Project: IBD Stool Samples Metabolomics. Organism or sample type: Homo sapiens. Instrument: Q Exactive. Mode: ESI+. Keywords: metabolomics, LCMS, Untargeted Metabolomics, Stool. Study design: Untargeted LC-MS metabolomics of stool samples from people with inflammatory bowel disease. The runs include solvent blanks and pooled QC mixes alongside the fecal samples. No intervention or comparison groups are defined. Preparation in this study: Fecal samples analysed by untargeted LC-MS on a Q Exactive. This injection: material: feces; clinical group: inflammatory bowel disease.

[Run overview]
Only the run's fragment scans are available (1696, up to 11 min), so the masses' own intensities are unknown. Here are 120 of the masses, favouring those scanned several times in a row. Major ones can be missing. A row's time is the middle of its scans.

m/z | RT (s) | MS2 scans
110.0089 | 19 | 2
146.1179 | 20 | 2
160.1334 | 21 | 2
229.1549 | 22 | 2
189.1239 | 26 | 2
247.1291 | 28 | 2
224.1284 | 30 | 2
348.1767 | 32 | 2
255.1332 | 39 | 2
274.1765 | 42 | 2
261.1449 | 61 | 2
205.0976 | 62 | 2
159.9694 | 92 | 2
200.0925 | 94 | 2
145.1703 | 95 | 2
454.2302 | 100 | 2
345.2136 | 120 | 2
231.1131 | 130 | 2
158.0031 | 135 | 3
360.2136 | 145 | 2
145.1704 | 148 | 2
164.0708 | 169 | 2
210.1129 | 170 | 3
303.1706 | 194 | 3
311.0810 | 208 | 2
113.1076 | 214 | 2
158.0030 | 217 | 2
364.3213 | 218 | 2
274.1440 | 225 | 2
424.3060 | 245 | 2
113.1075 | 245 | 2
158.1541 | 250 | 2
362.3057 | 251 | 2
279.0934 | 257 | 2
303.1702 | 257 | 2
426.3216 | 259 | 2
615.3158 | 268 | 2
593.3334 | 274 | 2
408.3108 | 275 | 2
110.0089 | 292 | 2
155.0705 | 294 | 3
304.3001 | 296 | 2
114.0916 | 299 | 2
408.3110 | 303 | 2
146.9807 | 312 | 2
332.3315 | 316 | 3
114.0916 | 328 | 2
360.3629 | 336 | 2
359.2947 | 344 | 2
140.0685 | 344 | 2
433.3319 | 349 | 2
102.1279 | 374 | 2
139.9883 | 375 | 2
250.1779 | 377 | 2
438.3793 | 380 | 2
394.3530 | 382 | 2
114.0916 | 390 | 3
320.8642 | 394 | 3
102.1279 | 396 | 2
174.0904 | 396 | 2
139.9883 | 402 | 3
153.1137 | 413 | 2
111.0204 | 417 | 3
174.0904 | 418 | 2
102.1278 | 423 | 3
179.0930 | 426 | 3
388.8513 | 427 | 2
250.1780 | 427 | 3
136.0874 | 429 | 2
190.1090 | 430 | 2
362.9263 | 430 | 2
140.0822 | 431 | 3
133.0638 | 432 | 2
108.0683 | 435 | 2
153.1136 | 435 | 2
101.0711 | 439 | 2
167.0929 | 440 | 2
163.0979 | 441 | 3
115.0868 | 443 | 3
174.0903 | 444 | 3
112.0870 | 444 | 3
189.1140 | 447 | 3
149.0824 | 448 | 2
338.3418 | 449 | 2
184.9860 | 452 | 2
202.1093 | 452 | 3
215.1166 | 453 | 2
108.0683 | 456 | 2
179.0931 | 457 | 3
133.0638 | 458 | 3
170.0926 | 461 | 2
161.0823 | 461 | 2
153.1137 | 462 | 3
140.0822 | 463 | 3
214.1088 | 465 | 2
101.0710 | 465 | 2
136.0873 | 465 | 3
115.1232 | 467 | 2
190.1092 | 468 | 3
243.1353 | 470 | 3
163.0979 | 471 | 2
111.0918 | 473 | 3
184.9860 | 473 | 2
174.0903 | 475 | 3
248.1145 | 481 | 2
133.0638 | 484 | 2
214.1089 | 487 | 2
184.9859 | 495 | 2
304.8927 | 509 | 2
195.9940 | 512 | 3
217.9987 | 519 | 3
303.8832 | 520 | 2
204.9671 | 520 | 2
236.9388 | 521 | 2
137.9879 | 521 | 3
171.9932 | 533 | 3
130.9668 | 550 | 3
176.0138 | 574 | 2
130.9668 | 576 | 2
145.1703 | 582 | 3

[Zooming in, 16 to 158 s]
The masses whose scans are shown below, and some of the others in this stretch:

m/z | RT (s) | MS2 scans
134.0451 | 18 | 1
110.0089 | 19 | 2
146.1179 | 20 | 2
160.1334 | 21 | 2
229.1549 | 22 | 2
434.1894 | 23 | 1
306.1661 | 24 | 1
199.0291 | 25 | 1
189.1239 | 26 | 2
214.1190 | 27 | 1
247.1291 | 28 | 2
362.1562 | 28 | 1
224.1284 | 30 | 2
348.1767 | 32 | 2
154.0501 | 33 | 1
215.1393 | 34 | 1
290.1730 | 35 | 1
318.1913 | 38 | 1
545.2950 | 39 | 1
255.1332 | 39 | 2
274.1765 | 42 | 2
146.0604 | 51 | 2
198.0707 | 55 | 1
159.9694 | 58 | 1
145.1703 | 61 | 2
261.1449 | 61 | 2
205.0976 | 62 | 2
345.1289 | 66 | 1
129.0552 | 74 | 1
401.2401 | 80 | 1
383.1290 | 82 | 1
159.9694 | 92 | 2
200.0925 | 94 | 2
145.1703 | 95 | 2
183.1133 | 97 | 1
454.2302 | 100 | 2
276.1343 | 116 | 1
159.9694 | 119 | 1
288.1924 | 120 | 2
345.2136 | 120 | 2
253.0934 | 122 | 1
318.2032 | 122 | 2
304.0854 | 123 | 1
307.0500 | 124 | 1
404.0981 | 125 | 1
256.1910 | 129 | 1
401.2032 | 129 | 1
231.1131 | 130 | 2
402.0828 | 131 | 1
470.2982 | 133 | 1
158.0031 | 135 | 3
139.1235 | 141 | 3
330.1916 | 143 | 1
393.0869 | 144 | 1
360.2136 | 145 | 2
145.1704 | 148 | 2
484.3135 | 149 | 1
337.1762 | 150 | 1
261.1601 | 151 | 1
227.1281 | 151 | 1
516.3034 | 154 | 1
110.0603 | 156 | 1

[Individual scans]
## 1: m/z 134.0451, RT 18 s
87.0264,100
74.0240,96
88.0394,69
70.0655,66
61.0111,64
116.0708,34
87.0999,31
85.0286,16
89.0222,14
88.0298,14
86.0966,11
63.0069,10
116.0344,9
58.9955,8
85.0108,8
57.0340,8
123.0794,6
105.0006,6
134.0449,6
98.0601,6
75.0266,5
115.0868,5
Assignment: [M+H]+ of C4H7NO4, probably Aspartic acid, NC(CC(=O)O)C(=O)O.

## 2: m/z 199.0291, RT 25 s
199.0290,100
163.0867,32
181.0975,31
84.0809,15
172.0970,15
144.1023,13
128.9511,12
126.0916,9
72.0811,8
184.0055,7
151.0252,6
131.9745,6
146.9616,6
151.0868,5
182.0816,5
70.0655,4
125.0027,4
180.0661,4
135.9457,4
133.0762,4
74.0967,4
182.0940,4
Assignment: Neutral losses: CH4S to 151.0252.

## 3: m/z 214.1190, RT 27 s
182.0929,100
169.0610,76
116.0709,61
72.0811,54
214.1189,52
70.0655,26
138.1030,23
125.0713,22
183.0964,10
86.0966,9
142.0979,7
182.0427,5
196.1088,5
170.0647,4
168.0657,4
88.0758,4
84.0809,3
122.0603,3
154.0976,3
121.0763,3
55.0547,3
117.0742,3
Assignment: Tentative composition C9H16N3O3+.
Peak formulas, by exact mass:
70.0655 C4H8N+
72.0811 C4H10N+
86.0966 C5H12N+
116.0709 C5H10NO2+ loss of C4H6N2O
125.0713 C6H9N2O+ loss of C3H7NO2
138.1030 C7H12N3+ loss of C2H4O3
142.0979 C6H12N3O+ loss of C3H4O2
169.0610 C7H9N2O3+ loss of C2H7N
182.0929 C8H12N3O2+ loss of CH4O
196.1088 C9H14N3O2+ loss of H2O
214.1189 C9H16N3O3+ (precursor)

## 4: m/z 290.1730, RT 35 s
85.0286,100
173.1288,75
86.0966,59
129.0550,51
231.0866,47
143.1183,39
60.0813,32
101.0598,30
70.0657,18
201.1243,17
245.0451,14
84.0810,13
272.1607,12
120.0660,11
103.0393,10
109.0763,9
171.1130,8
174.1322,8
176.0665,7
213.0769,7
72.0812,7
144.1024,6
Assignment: Fragments with one fitting formula: 173.1288 C8H17N2O2+, 171.1130 C8H15N2O2+, 144.1024 C7H14NO2+, 143.1183 C7H15N2O+, 129.0550 C6H9O3+, 120.0660 C4H10NO3+, 109.0763 C6H9N2+, 103.0393 C4H7O3+, 101.0598 C5H9O2+, 86.0966 C5H12N+, 85.0286 C4H5O2+, 84.0810 C5H10N+, 72.0812 C4H10N+, 70.0657 C4H8N+, 60.0813 C3H10N+.

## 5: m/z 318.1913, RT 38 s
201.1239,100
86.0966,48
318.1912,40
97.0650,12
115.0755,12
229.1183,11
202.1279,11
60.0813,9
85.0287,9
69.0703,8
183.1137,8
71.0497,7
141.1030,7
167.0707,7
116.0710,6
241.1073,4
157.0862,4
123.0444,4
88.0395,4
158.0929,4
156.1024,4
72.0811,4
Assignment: Tentative composition C15H28NO6+. The call may need more than this one scan.

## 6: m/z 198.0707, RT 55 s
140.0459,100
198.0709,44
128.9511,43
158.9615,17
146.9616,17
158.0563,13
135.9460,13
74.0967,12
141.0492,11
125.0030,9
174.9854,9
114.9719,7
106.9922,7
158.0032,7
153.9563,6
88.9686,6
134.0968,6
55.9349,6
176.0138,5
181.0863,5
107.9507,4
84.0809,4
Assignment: C7H9N4O3+; most likely C7H8N4O3 as [M+H]+. No structure assigned. What was isolated is the M+1 isotope of that ion.

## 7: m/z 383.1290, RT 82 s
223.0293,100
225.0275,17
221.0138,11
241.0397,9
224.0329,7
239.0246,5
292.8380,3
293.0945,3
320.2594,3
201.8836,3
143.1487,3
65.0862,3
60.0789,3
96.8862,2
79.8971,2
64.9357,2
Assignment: No confident match or formula.

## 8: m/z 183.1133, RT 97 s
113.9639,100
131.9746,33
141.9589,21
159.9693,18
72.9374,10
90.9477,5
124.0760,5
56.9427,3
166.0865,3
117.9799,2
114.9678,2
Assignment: Reads as inorganic or metal-containing ion.

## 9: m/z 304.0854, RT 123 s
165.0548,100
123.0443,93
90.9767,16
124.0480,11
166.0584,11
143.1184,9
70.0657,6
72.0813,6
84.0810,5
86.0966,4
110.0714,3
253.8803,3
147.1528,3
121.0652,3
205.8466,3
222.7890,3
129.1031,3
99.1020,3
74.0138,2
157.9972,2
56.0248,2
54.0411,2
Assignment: Candidate ion formulas, none certain: C12H18NO6S+ 0.45. Fragments with one fitting formula: 123.0443 C7H7O2+, 72.0813 C4H10N+, 70.0657 C4H8N+.

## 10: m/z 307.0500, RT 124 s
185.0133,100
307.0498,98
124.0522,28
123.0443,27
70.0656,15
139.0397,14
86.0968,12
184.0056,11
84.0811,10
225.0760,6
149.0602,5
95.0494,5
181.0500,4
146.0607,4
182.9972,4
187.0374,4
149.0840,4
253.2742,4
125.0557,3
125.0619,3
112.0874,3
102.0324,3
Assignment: Tentative composition C12H11N4O4S+.
Peak formulas, by exact mass:
95.0494 C6H7O+
123.0443 C7H7O2+
124.0522 C7H8O2+•
139.0397 C7H7O3+
146.0607 C9H8NO+
149.0602 C9H9O2+
181.0500 C9H9O4+
182.9972 C5H3N4O2S+
184.0056 C5H4N4O2S+•
185.0133 C5H5N4O2S+
307.0498 C12H11N4O4S+ (precursor)

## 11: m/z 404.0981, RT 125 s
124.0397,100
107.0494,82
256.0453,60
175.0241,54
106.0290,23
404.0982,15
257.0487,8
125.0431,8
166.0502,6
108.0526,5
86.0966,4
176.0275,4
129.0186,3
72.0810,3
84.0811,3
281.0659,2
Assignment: Candidate ion formulas, none certain: C19H18NO9+ 0.89. Under C19H18NO9+: fragment formulas: 256.0453 C10H10NO7+, 175.0241 C6H7O6+, 166.0502 C8H8NO3+, 107.0494 C7H7O+.

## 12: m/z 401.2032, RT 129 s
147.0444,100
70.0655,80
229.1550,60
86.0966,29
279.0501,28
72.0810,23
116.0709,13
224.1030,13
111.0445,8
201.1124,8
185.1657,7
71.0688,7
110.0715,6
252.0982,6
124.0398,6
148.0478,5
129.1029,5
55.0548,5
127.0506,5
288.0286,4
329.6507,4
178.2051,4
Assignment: C17H29N4O7+; most likely C17H28N4O7 as [M+H]+. No structure assigned. Likely class: Polypeptides. This scan alone may not settle the call.
Structure candidates for C17H28N4O7 [M+H]+, most likely first:
CCC(C)C(NC(=O)C1CCCN1C(=O)CNC(=O)C(N)CC(=O)O)C(=O)O (in silico) (0.07)
CC(C)CC(NC(=O)C1CCCN1C(=O)CNC(=O)C(N)CC(=O)O)C(=O)O (in silico) (0.03)
none of these (0.90)
Peak formulas, by exact mass:
55.0548 C4H7+
70.0655 C4H8N+
72.0810 C4H10N+
86.0966 C5H12N+
110.0715 C5H8N3+
111.0445 C6H7O2+
116.0709 C5H10NO2+
124.0398 C6H6NO2+
127.0506 C5H7N2O2+
129.1029 C6H13N2O+
147.0444 C9H7O2+
185.1657 C10H21N2O+
201.1124 C10H17O4+
224.1030 C10H14N3O3+
229.1550 C11H21N2O3+
252.0982 C11H14N3O4+

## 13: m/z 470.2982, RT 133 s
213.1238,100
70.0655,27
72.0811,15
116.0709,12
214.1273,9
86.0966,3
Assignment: Composition C22H40N5O6+; not identified further. This scan alone may not settle the call.
Peak formulas, by exact mass:
70.0655 C4H8N+
72.0811 C4H10N+
116.0709 C5H10NO2+
213.1238 C10H17N2O3+

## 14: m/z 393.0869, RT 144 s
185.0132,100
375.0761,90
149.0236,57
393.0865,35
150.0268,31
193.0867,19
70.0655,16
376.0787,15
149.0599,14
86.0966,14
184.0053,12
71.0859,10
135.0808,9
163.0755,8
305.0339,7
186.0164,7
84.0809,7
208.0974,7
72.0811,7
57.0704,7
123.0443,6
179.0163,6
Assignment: Tentative composition C16H17N4O6S+.
Structure candidates for C16H16N4O6S [M+H]+, most likely first:
O=[N+]([O-])c1ccc(-c2nc(N(CCO)CCO)c3c(O)ccc(O)c3n2)s1 (in silico) (0.12)
none of these (0.88)
Peak formulas, by exact mass:
57.0704 C4H9+
70.0655 C4H8N+
71.0859 C5H11+
72.0811 C4H10N+
84.0809 C5H10N+
123.0443 C7H7O2+
135.0808 C9H11O+
149.0236 C8H5O3+
149.0599 C9H9O2+
163.0755 C10H11O2+
179.0163 C9H7O2S+
184.0053 C5H4N4O2S+•
185.0132 C5H5N4O2S+
193.0867 C11H13O3+
208.0974 C11H14NO3+
305.0339 C12H9N4O4S+ loss of C4H8O2
375.0761 C16H15N4O5S+ loss of H2O
393.0865 C16H17N4O6S+ (precursor)

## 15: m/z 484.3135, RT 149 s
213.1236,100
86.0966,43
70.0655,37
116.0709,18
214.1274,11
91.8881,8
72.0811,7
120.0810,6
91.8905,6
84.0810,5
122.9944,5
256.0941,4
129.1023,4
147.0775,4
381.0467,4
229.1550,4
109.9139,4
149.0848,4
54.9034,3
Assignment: Tentative composition C23H42N5O6+.
Peak formulas, by exact mass:
70.0655 C4H8N+
72.0811 C4H10N+
84.0810 C5H10N+
86.0966 C5H12N+
116.0709 C5H10NO2+
120.0810 C8H10N+
213.1236 C10H17N2O3+
256.0941 C10H14N3O5+

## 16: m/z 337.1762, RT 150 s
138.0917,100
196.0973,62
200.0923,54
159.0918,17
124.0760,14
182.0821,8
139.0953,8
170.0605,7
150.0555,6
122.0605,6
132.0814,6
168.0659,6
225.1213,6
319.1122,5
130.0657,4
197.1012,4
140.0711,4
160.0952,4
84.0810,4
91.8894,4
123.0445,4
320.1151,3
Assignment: Candidate ion formulas, none certain: C17H25N2O5+ 0.53. Top candidate: [M+H]+ of C17H24N2O5. Under C17H25N2O5+: fragments: 200.0923 C9H14NO4+, 196.0973 C10H14NO3+, 182.0821 C9H12NO3+, 170.0605 C11H8NO+, 168.0659 C8H10NO3+, 159.0918 C10H11N2+, 150.0555 C8H8NO2+, 138.0917 C8H12NO+, 132.0814 C9H10N+, 130.0657 C9H8N+, 124.0760 C7H10NO+, 122.0605 C7H8NO+.

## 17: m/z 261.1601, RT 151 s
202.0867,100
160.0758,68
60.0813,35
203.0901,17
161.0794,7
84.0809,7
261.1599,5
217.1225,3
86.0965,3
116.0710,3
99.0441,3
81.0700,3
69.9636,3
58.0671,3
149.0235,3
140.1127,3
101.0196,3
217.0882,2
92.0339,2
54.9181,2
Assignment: [M]+ of C15H21N2O2, probably COC(=O)C(Cc1c[nH]c2ccccc12)[N+](C)(C)C.
Structure candidates for C15H21N2O2 [M]+, most likely first:
COC(=O)C(Cc1c[nH]c2ccccc12)[N+](C)(C)C (0.72)
none of these (0.28)
Peak formulas, by exact mass:
60.0813 C3H10N+ protonated trimethylamine
84.0809 C5H10N+
160.0758 C10H10NO+
202.0867 C12H12NO2+ loss of C3H9N
261.1599 C15H21N2O2+ (precursor)

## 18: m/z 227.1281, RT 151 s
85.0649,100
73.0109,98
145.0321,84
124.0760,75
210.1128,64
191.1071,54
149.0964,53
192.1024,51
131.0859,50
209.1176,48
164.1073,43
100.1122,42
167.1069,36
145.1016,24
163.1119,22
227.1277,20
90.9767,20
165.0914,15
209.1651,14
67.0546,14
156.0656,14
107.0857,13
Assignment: Composition C12H19O4+; not identified further. This scan alone may not settle the call.

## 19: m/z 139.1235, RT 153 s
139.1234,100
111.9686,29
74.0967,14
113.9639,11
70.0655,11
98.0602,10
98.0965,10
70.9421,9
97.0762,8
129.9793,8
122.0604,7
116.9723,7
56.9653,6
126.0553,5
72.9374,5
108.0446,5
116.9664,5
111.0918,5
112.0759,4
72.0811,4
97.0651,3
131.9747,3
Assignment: Tentative composition C8H15N2+. The call may need more than this one scan.

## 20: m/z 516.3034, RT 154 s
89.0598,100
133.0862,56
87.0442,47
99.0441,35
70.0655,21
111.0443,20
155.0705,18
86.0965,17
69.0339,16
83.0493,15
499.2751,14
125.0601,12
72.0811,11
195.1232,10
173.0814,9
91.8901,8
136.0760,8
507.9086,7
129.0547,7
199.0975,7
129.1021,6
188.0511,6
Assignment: Tentative composition C22H46NO12+.
Peak formulas, by exact mass:
69.0339 C4H5O+
83.0493 C5H7O+
87.0442 C4H7O2+
89.0598 C4H9O2+
99.0441 C5H7O2+
111.0443 C6H7O2+
125.0601 C7H9O2+
129.0547 C6H9O3+
133.0862 C6H13O3+
155.0705 C8H11O3+
173.0814 C8H13O4+
195.1232 C8H19O5+
199.0975 C10H15O4+
499.2751 C22H43O12+ loss of NH3

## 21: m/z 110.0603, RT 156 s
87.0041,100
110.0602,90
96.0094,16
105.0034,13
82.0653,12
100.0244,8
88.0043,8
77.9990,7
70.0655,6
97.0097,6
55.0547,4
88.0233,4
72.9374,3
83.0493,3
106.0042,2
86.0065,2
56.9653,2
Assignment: Composition C6H8NO+; not identified further. This scan alone may not settle the call. Some main peaks are unassigned, so the spectrum may be mixed.

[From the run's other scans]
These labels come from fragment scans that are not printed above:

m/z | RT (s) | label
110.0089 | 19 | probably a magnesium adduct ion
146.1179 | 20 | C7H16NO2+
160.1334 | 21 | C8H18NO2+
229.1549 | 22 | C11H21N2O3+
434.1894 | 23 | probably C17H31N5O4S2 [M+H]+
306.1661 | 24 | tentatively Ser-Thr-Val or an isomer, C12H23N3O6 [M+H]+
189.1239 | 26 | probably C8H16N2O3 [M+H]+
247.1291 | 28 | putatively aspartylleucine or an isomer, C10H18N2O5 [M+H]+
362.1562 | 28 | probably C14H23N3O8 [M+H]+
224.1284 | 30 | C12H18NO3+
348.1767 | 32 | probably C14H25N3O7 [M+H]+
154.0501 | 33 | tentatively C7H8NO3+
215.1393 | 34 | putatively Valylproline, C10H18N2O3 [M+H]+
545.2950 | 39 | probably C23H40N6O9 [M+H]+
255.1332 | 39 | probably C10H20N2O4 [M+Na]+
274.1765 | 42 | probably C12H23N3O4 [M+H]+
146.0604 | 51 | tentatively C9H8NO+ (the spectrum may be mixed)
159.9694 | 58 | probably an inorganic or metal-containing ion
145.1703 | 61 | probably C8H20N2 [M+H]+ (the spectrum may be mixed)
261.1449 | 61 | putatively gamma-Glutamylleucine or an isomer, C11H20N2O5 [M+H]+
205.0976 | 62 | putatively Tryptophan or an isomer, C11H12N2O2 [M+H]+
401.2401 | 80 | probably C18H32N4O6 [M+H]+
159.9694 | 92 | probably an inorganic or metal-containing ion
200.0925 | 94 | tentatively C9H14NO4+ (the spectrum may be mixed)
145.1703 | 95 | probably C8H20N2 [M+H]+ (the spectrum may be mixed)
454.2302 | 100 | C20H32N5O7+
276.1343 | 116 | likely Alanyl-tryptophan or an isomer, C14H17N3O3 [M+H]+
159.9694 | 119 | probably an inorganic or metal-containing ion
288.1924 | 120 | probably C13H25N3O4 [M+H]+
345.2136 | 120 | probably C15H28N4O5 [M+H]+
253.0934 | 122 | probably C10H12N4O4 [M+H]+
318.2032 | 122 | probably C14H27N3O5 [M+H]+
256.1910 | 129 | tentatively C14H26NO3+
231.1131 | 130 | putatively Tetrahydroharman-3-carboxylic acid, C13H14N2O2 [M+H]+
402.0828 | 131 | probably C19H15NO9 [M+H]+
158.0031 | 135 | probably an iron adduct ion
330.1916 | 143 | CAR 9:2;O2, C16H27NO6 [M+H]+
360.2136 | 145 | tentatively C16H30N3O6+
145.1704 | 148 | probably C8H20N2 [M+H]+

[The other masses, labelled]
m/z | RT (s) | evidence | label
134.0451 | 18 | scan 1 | likely Aspartic acid, C4H7NO4 [M+H]+
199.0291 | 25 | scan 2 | unlabelled
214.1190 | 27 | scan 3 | tentatively C9H16N3O3+
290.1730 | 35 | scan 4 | unlabelled
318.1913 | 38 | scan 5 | tentatively C15H28NO6+
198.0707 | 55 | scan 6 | perhaps an isotope peak of C7H9N4O3+
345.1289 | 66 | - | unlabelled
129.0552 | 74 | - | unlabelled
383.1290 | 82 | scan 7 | unlabelled
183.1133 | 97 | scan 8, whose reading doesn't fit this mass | unlabelled
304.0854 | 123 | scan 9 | unlabelled
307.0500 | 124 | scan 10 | tentatively C12H11N4O4S+
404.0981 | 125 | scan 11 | unlabelled
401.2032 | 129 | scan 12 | probably C17H28N4O7 [M+H]+
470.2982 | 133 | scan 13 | probably C22H40N5O6+
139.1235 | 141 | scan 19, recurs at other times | tentatively C8H15N2+ (perhaps background, or a peak's tail)
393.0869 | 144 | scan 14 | tentatively C16H17N4O6S+
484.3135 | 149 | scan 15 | tentatively C23H42N5O6+
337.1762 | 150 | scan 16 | unlabelled
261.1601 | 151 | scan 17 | likely COC(=O)C(Cc1c[nH]c2ccccc12)[N+](C)(C)C, C15H21N2O2 [M]+
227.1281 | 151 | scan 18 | probably C12H19O4+
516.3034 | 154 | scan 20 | tentatively C22H46NO12+, in a PEG-type series, so probably a contaminant
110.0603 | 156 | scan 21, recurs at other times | probably C6H8NO+ (the spectrum may be mixed) (perhaps background, or a peak's tail)